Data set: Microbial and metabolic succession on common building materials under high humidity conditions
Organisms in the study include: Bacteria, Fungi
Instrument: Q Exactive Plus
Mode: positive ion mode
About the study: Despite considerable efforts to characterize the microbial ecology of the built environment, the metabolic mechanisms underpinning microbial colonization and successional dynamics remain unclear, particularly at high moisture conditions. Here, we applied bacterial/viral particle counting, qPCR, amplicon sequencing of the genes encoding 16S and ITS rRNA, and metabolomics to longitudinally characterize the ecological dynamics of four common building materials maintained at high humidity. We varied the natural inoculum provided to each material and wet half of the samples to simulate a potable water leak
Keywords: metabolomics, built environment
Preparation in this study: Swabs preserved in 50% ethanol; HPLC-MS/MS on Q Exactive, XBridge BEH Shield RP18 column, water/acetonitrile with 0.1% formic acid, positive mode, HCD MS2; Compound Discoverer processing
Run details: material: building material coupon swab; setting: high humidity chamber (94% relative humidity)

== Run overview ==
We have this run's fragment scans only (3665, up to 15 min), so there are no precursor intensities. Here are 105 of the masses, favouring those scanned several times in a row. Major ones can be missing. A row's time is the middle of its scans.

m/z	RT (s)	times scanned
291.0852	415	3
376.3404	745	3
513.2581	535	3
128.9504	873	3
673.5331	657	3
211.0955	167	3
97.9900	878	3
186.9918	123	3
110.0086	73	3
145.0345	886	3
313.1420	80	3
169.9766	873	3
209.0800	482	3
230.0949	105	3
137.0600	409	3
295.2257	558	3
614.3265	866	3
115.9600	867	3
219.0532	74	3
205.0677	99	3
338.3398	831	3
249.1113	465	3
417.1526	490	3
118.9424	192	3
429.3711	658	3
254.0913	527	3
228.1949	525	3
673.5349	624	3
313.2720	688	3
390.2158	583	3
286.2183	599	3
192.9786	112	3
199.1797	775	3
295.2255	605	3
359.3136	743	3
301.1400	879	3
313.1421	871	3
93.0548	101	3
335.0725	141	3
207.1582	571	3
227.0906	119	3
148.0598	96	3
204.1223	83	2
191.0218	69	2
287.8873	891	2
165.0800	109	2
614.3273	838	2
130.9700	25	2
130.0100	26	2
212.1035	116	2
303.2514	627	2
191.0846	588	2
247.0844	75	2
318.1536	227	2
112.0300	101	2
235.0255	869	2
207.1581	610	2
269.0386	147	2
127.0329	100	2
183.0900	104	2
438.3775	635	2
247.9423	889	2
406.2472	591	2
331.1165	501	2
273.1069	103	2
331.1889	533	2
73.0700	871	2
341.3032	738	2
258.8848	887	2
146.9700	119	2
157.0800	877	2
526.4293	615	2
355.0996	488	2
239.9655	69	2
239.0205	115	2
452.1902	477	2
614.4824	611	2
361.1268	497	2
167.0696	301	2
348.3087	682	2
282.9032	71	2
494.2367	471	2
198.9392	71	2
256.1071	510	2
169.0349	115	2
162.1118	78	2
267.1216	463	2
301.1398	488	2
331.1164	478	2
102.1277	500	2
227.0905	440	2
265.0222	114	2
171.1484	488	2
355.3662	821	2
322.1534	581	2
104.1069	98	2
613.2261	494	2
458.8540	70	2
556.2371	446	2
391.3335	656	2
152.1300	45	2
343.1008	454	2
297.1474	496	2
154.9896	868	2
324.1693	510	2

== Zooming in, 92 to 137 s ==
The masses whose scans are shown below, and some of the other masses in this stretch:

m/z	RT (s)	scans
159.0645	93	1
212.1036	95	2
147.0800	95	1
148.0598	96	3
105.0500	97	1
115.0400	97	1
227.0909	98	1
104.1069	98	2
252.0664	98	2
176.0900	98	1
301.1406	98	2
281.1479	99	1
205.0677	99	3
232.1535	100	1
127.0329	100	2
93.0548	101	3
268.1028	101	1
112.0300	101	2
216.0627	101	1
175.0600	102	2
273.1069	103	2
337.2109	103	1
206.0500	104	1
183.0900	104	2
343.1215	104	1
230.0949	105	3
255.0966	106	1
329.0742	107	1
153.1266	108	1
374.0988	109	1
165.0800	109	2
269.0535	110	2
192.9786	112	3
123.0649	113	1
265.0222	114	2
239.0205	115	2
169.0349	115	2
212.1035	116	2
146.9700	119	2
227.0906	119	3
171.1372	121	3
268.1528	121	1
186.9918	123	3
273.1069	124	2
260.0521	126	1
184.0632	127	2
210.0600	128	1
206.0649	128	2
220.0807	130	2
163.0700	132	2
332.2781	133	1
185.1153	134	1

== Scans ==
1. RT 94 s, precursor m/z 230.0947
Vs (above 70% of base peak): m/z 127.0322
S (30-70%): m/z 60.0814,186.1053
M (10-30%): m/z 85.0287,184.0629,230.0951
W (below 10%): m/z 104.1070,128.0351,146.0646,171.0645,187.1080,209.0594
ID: C9H15N3O2S, seen as [M+H]+. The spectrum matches Ergothioneine, [N+](C)(C)(C)C(Cc1c[nH]c(=S)[nH]1)C(=O)[O-] (MSI level 2). A positional isomer or stereoisomer could give the same spectrum.
Peak assignments:
- 60.0814 = C3H10N+ protonated trimethylamine
- 127.0322 = C5H7N2S+ (loss of C4H9NO2)
- 186.1053 = C8H16N3S+ (loss of CO2)
- 230.0951 = C9H16N3O2S+ (precursor)

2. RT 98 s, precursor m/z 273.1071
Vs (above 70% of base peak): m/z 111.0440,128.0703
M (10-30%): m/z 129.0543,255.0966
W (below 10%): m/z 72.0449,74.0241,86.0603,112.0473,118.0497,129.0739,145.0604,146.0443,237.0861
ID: Likely formula C11H16N2O6 ([M+H]+, ion C11H17N2O6+).
Peak assignments:
- 74.0241 = C2H4NO2+ (loss of C9H13NO4)
- 86.0603 = C4H8NO+ (loss of C7H9NO5)
- 111.0440 = C6H7O2+ (loss of C5H10N2O4)
- 118.0497 = C4H8NO3+ (loss of C7H9NO3)
- 128.0703 = C6H10NO2+ (loss of C5H7NO4)
- 129.0543 = C6H9O3+ (loss of C5H8N2O3)
- 146.0443 = C5H8NO4+ (loss of C6H9NO2)
- 237.0861 = C11H13N2O4+ (loss of 2 H2O)
- 255.0966 = C11H15N2O5+ (loss of H2O)

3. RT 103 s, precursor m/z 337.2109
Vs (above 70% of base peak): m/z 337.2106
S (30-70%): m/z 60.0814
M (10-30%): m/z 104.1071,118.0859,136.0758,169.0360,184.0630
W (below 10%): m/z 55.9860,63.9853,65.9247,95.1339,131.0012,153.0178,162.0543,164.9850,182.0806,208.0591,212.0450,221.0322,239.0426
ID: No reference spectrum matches. Formula candidates: C18H29N2O4+ 0.57. If right, neutral C18H28N2O4, [M+H]+. Under C18H29N2O4+: fragment formulas: 208.0591 C10H10NO4+, 182.0806 C9H12NO3+, 162.0543 C9H8NO2+, 153.0178 C7H5O4+, 136.0758 C8H10NO+, 118.0859 C5H12NO2+, 104.1071 C5H14NO+, 60.0814 C3H10N+.

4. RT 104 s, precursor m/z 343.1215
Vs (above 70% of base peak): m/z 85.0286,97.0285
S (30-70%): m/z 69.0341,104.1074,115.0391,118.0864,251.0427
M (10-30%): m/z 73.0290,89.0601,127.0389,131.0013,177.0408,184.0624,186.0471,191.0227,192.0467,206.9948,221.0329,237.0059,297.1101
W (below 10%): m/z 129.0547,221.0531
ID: Likely formula C12H22O11 ([M+H]+, ion C12H23O11+).
Peak assignments:
- 69.0341 = C4H5O+
- 73.0290 = C3H5O2+
- 85.0286 = C4H5O2+
- 89.0601 = C4H9O2+
- 97.0285 = C5H5O2+
- 115.0391 = C5H7O3+
- 127.0389 = C6H7O3+
- 129.0547 = C6H9O3+

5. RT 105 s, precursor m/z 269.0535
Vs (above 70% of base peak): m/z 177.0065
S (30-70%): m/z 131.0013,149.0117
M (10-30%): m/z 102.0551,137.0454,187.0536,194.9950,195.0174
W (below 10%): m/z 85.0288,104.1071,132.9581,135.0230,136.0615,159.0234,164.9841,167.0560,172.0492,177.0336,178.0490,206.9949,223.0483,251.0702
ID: Reads as metal adduct ion. A better scan would help confirm this.

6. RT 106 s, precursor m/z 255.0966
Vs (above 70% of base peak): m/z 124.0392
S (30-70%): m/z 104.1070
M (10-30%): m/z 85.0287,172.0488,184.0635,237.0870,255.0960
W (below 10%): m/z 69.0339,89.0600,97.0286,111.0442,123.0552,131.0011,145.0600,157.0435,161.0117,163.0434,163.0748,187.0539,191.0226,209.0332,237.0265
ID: Ion formula probably C11H15N2O5+.
Peak assignments:
- 69.0339 = C4H5O+ (loss of C7H10N2O4)
- 85.0287 = C4H5O2+ (loss of C7H10N2O3)
- 111.0442 = C6H7O2+ (loss of C5H8N2O3)
- 123.0552 = C6H7N2O+ (loss of C5H8O4)
- 124.0392 = C6H6NO2+ (loss of C5H9NO3)
- 145.0600 = C5H9N2O3+ (loss of C6H6O2)
- 184.0635 = C11H8N2O+•
- 237.0870 = C11H13N2O4+ (loss of H2O)
- 255.0960 = C11H15N2O5+ (precursor)

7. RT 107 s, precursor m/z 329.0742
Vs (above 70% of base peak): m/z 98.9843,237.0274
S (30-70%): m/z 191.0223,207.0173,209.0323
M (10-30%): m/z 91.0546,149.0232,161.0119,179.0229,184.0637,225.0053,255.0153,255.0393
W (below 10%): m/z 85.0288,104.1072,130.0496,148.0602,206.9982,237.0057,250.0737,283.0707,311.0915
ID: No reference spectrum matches. No formula scored well. Low-mass fragments fit 130.0496 C5H8NO3+, 104.1072 C5H14NO+, 91.0546 C7H7+, 85.0288 C4H5O2+. Often a marker: 91.0546 (benzyl or tropylium); isomers are possible.

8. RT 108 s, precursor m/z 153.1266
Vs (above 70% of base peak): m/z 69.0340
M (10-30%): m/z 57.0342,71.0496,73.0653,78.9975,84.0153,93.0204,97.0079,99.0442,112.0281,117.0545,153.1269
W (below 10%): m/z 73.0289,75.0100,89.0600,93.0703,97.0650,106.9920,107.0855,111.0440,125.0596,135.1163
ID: Ion formula C10H17O+; adduct and structure open.
Peak assignments:
- 57.0342 = C3H5O+ (loss of C7H12)
- 69.0340 = C4H5O+ (loss of C6H12)
- 71.0496 = C4H7O+ (loss of C6H10)
- 73.0653 = C4H9O+ (loss of C6H8)
- 93.0703 = C7H9+ (loss of C3H8O)
- 97.0650 = C6H9O+ (loss of C4H8)
- 107.0855 = C8H11+ (loss of C2H6O)
- 135.1163 = C10H15+ (loss of H2O)
- 153.1269 = C10H17O+ (precursor)

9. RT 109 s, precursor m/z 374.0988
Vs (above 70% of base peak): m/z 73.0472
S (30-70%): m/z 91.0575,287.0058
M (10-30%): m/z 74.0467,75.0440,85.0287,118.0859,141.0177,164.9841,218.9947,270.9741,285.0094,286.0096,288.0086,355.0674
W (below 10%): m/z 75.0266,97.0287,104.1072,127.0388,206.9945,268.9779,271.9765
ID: Reads as metal adduct ion.

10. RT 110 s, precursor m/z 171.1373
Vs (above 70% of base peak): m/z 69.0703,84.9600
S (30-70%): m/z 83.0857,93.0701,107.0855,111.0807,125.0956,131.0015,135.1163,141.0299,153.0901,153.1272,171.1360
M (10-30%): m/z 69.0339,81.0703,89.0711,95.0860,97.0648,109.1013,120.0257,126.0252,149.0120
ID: Likely formula C10H18O2 ([M+H]+, ion C10H19O2+).
Peak assignments:
- 69.0339 = C4H5O+ (loss of C6H14O)
- 69.0703 = C5H9+ (loss of C5H10O2)
- 81.0703 = C6H9+ (loss of C4H10O2)
- 83.0857 = C6H11+ (loss of C4H8O2)
- 93.0701 = C7H9+
- 95.0860 = C7H11+ (loss of C3H8O2)
- 97.0648 = C6H9O+ (loss of C4H10O)
- 107.0855 = C8H11+
- 109.1013 = C8H13+ (loss of C2H6O2)
- 111.0807 = C7H11O+ (loss of C3H8O)
- 125.0956 = C8H13O+ (loss of C2H6O)
- 135.1163 = C10H15+ (loss of 2 H2O)
- 153.1272 = C10H17O+ (loss of H2O)
- 171.1360 = C10H19O2+ (precursor)
Candidates for C10H18O2 [M+H]+, with the chance of each:
- Citronellic acid, CC(C)=CCCC(C)CC(=O)O (0.09)
- 1,5-dimethyl-4-hexenyl acetate, CC(=O)OC(C)CCC=C(C)C (0.04)
- 2-Octenyl acetate, CCCCCC=CCOC(C)=O (0.04)
- Allyl heptanoate, C=CCOC(=O)CCCCCC (0.03)
- not listed (0.80)

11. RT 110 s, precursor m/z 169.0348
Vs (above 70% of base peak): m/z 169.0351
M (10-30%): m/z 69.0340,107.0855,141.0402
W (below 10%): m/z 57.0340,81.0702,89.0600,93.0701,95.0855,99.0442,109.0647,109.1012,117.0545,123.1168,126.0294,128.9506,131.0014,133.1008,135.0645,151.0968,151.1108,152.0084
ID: Likely formula C5H4N4O3 ([M+H]+, ion C5H5N4O3+).

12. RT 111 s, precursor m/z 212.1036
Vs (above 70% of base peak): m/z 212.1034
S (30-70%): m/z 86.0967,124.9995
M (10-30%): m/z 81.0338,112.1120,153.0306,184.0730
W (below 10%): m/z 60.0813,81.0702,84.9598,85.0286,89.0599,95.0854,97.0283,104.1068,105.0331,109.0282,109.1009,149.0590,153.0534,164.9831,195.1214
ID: Ion formula C7H19NO4P+; adduct and structure open.
Peak assignments:
- 60.0813 = C3H10N+ (loss of C4H9O4P)
- 81.0338 = C5H5O+
- 86.0967 = C5H12N+ (loss of C2H7O4P)
- 95.0854 = C7H11+
- 104.1068 = C5H14NO+ (loss of C2H5O3P)
- 105.0331 = C7H5O+
- 112.1120 = C7H14N+
- 124.9995 = C2H6O4P+ (loss of C5H13N)
- 153.0306 = C4H10O4P+ (loss of C3H9N)
- 184.0730 = C5H15NO4P+ (loss of C2H4)
- 212.1034 = C7H19NO4P+ (precursor)
Candidates for C7H19NO4P [M]+, with the chance of each:
- 2-[ethoxy(hydroxy)phosphoryl]oxyethyl-trimethylazanium, CCOP(=O)(O)OCC[N+](C)(C)C (0.32)
- not listed (0.68)

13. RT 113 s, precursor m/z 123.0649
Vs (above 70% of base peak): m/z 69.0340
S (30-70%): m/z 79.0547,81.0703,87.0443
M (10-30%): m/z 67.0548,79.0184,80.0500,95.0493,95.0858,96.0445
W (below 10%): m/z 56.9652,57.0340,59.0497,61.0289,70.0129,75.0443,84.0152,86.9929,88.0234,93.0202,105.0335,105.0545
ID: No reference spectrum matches. No formula scored well. Neutral losses: 2 H2O to 87.0443, 3 H2O to 69.0340. Low-mass fragments fit 61.0289 C2H5O2+, 57.0340 C3H5O+.

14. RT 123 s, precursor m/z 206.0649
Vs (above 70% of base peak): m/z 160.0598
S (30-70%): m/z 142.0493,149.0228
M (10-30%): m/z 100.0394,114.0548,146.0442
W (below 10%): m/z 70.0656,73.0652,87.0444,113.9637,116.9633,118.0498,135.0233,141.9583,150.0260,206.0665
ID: Likely formula C7H11NO6 ([M+H]+, ion C7H12NO6+). Class: Carboxylic acids and derivatives.
Peak assignments:
- 70.0656 = C4H8N+ (loss of C3H4O6)
- 73.0652 = C4H9O+ (loss of C3H3NO5)
- 87.0444 = C4H7O2+ (loss of C3H5NO4)
- 100.0394 = C4H6NO2+ (loss of C3H6O4)
- 114.0548 = C5H8NO2+ (loss of C2H4O4)
- 142.0493 = C6H8NO3+ (loss of CH2O2 + H2O)
- 146.0442 = C5H8NO4+ (loss of C2H4O2)
- 160.0598 = C6H10NO4+ (loss of CH2O2)
- 206.0665 = C7H12NO6+ (precursor)

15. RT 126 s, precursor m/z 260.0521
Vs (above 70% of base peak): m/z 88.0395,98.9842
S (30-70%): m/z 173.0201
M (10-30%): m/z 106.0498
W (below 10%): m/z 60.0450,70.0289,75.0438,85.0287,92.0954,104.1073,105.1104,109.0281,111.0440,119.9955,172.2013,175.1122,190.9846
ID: Tentatively glycero-3-phosphoserine, NC(COP(=O)(O)OCC(O)CO)C(=O)O (C6H14NO8P, [M+H]+). Class: Glycerophospholipids. A better scan would help confirm this.
Peak assignments:
- 60.0450 = C2H6NO+
- 85.0287 = C4H5O2+
- 88.0395 = C3H6NO2+ (loss of C3H9O6P)
- 98.9842 = H4O4P+ (loss of C6H11NO4)
- 106.0498 = C3H8NO3+ (loss of C3H7O5P)
- 109.0281 = C6H5O2+
- 173.0201 = C3H10O6P+ (loss of C3H5NO2)
Candidates for C6H14NO8P [M+H]+, with the chance of each:
- glycero-3-phosphoserine, NC(COP(=O)(O)OCC(O)CO)C(=O)O (0.65)
- NC(COP(=O)(O)OC(CO)CO)C(=O)O (0.03)
- not listed (0.32)

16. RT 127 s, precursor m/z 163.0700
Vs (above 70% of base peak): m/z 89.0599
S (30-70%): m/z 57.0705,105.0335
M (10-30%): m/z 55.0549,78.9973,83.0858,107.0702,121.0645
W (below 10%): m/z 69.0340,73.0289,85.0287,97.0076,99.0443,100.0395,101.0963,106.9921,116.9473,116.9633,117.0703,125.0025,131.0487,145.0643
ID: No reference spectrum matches. No formula scored well. Low-mass fragments fit 107.0702 C4H11O3+, 100.0395 C4H6NO2+, 89.0599 C4H9O2+, 85.0287 C4H5O2+. Often a marker: 89.0599 (polyethylene glycol unit); isomers are possible.

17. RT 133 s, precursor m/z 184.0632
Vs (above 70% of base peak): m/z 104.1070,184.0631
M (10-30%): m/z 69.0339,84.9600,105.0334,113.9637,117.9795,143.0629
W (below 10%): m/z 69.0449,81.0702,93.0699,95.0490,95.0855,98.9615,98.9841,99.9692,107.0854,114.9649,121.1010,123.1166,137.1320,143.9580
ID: Tentatively choline sulfate, C[N+](C)(C)CCOS(=O)(=O)[O-] (C5H13NO4S, [M+H]+). A better scan would help confirm this.
Peak assignments:
- 69.0339 = C4H5O+
- 104.1070 = C5H14NO+ (loss of SO3)
- 184.0631 = C5H14NO4S+ (precursor)
Candidates for C5H13NO4S [M+H]+, with the chance of each:
- choline sulfate, C[N+](C)(C)CCOS(=O)(=O)[O-] (0.66)
- not listed (0.34)

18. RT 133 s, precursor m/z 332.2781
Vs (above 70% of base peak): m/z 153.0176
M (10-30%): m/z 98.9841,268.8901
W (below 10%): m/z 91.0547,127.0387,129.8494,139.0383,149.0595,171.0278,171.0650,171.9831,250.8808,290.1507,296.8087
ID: Ion formula probably C18H38NO4+. A better scan would help confirm this.

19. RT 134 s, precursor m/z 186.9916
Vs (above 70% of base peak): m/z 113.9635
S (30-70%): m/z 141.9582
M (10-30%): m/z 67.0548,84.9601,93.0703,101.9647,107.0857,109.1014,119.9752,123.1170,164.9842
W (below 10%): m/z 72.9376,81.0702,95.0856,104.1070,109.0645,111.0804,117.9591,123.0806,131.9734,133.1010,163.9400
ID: Reads as inorganic or metal-containing ion.

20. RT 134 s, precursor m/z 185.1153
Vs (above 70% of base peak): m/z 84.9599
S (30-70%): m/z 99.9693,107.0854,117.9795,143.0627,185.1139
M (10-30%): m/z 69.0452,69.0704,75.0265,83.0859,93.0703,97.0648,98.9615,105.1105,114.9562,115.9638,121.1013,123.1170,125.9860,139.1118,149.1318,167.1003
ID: Ion formula probably C10H17O3+. A better scan would help confirm this. Some main peaks are unassigned, so the spectrum may be mixed.

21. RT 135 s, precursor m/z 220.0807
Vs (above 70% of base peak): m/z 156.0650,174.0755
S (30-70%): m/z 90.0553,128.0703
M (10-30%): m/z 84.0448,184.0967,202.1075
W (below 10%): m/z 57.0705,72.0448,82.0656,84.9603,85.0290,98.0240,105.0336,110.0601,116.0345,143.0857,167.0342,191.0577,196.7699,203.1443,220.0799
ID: Likely formula C8H13NO6 ([M+H]+, ion C8H14NO6+).
Peak assignments:
- 72.0448 = C3H6NO+ (loss of C5H8O5)
- 84.0448 = C4H6NO+ (loss of C4H8O5)
- 90.0553 = C3H8NO2+ (loss of C5H6O4)
- 105.0336 = C7H5O+
- 110.0601 = C6H8NO+ (loss of C2H6O5)
- 116.0345 = C4H6NO3+ (loss of C4H8O3)
- 128.0703 = C6H10NO2+ (loss of C2H4O4)
- 156.0650 = C7H10NO3+ (loss of CH2O2 + H2O)
- 167.0342 = C8H7O4+ (loss of 2 H2O + NH3)
- 174.0755 = C7H12NO4+ (loss of CH2O2)
- 220.0799 = C8H14NO6+ (precursor)
Candidates for C8H13NO6 [M+H]+, with the chance of each:
- 2-(1-carboxyethylamino)pentanedioic acid, CC(NC(CCC(=O)O)C(=O)O)C(=O)O (0.37)
- 2-(1-carboxypropylamino)butanedioic acid, CCC(NC(CC(=O)O)C(=O)O)C(=O)O (0.05)
- not listed (0.58)

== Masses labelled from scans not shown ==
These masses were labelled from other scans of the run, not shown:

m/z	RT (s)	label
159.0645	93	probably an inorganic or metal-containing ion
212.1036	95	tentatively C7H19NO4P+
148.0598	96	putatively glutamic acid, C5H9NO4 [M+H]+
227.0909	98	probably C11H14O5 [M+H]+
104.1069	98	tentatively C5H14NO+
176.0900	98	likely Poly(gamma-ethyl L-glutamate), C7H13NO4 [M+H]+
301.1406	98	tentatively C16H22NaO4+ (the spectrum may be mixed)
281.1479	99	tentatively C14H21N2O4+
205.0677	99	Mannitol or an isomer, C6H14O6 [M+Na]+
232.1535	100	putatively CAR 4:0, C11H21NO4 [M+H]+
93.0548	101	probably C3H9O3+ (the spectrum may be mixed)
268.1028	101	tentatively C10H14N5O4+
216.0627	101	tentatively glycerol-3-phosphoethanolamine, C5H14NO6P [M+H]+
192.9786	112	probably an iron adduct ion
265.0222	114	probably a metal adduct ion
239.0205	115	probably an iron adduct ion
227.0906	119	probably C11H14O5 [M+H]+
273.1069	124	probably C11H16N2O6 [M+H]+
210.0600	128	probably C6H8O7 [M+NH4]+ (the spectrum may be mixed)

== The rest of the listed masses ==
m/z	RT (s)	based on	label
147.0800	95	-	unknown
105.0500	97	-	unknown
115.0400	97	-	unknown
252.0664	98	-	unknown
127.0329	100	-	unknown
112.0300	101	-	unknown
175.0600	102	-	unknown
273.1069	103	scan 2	probably C11H16N2O6 [M+H]+
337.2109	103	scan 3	unknown
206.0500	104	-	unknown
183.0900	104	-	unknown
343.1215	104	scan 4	probably C12H22O11 [M+H]+
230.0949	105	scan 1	putatively Ergothioneine, C9H15N3O2S [M+H]+
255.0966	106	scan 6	tentatively C11H15N2O5+
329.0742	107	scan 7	unknown
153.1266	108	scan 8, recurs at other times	C10H17O+ (perhaps background, or a peak's tail)
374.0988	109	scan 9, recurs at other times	probably a metal adduct ion (perhaps background, or a peak's tail)
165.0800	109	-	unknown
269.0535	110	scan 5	probably a metal adduct ion
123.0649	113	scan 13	unknown
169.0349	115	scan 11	probably C5H4N4O3 [M+H]+
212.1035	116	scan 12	C7H19NO4P+
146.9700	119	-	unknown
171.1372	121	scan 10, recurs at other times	probably C10H18O2 [M+H]+ (perhaps background, or a peak's tail)
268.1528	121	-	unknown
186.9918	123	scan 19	probably an inorganic or metal-containing ion
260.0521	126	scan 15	tentatively glycero-3-phosphoserine, C6H14NO8P [M+H]+
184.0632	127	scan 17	tentatively choline sulfate, C5H13NO4S [M+H]+
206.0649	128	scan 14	probably C7H11NO6 [M+H]+
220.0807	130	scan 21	probably C8H13NO6 [M+H]+
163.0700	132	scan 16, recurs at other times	unknown (perhaps background, or a peak's tail)
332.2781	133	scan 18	tentatively C18H38NO4+
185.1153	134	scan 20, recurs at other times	tentatively C10H17O3+ (the spectrum may be mixed) (perhaps background, or a peak's tail)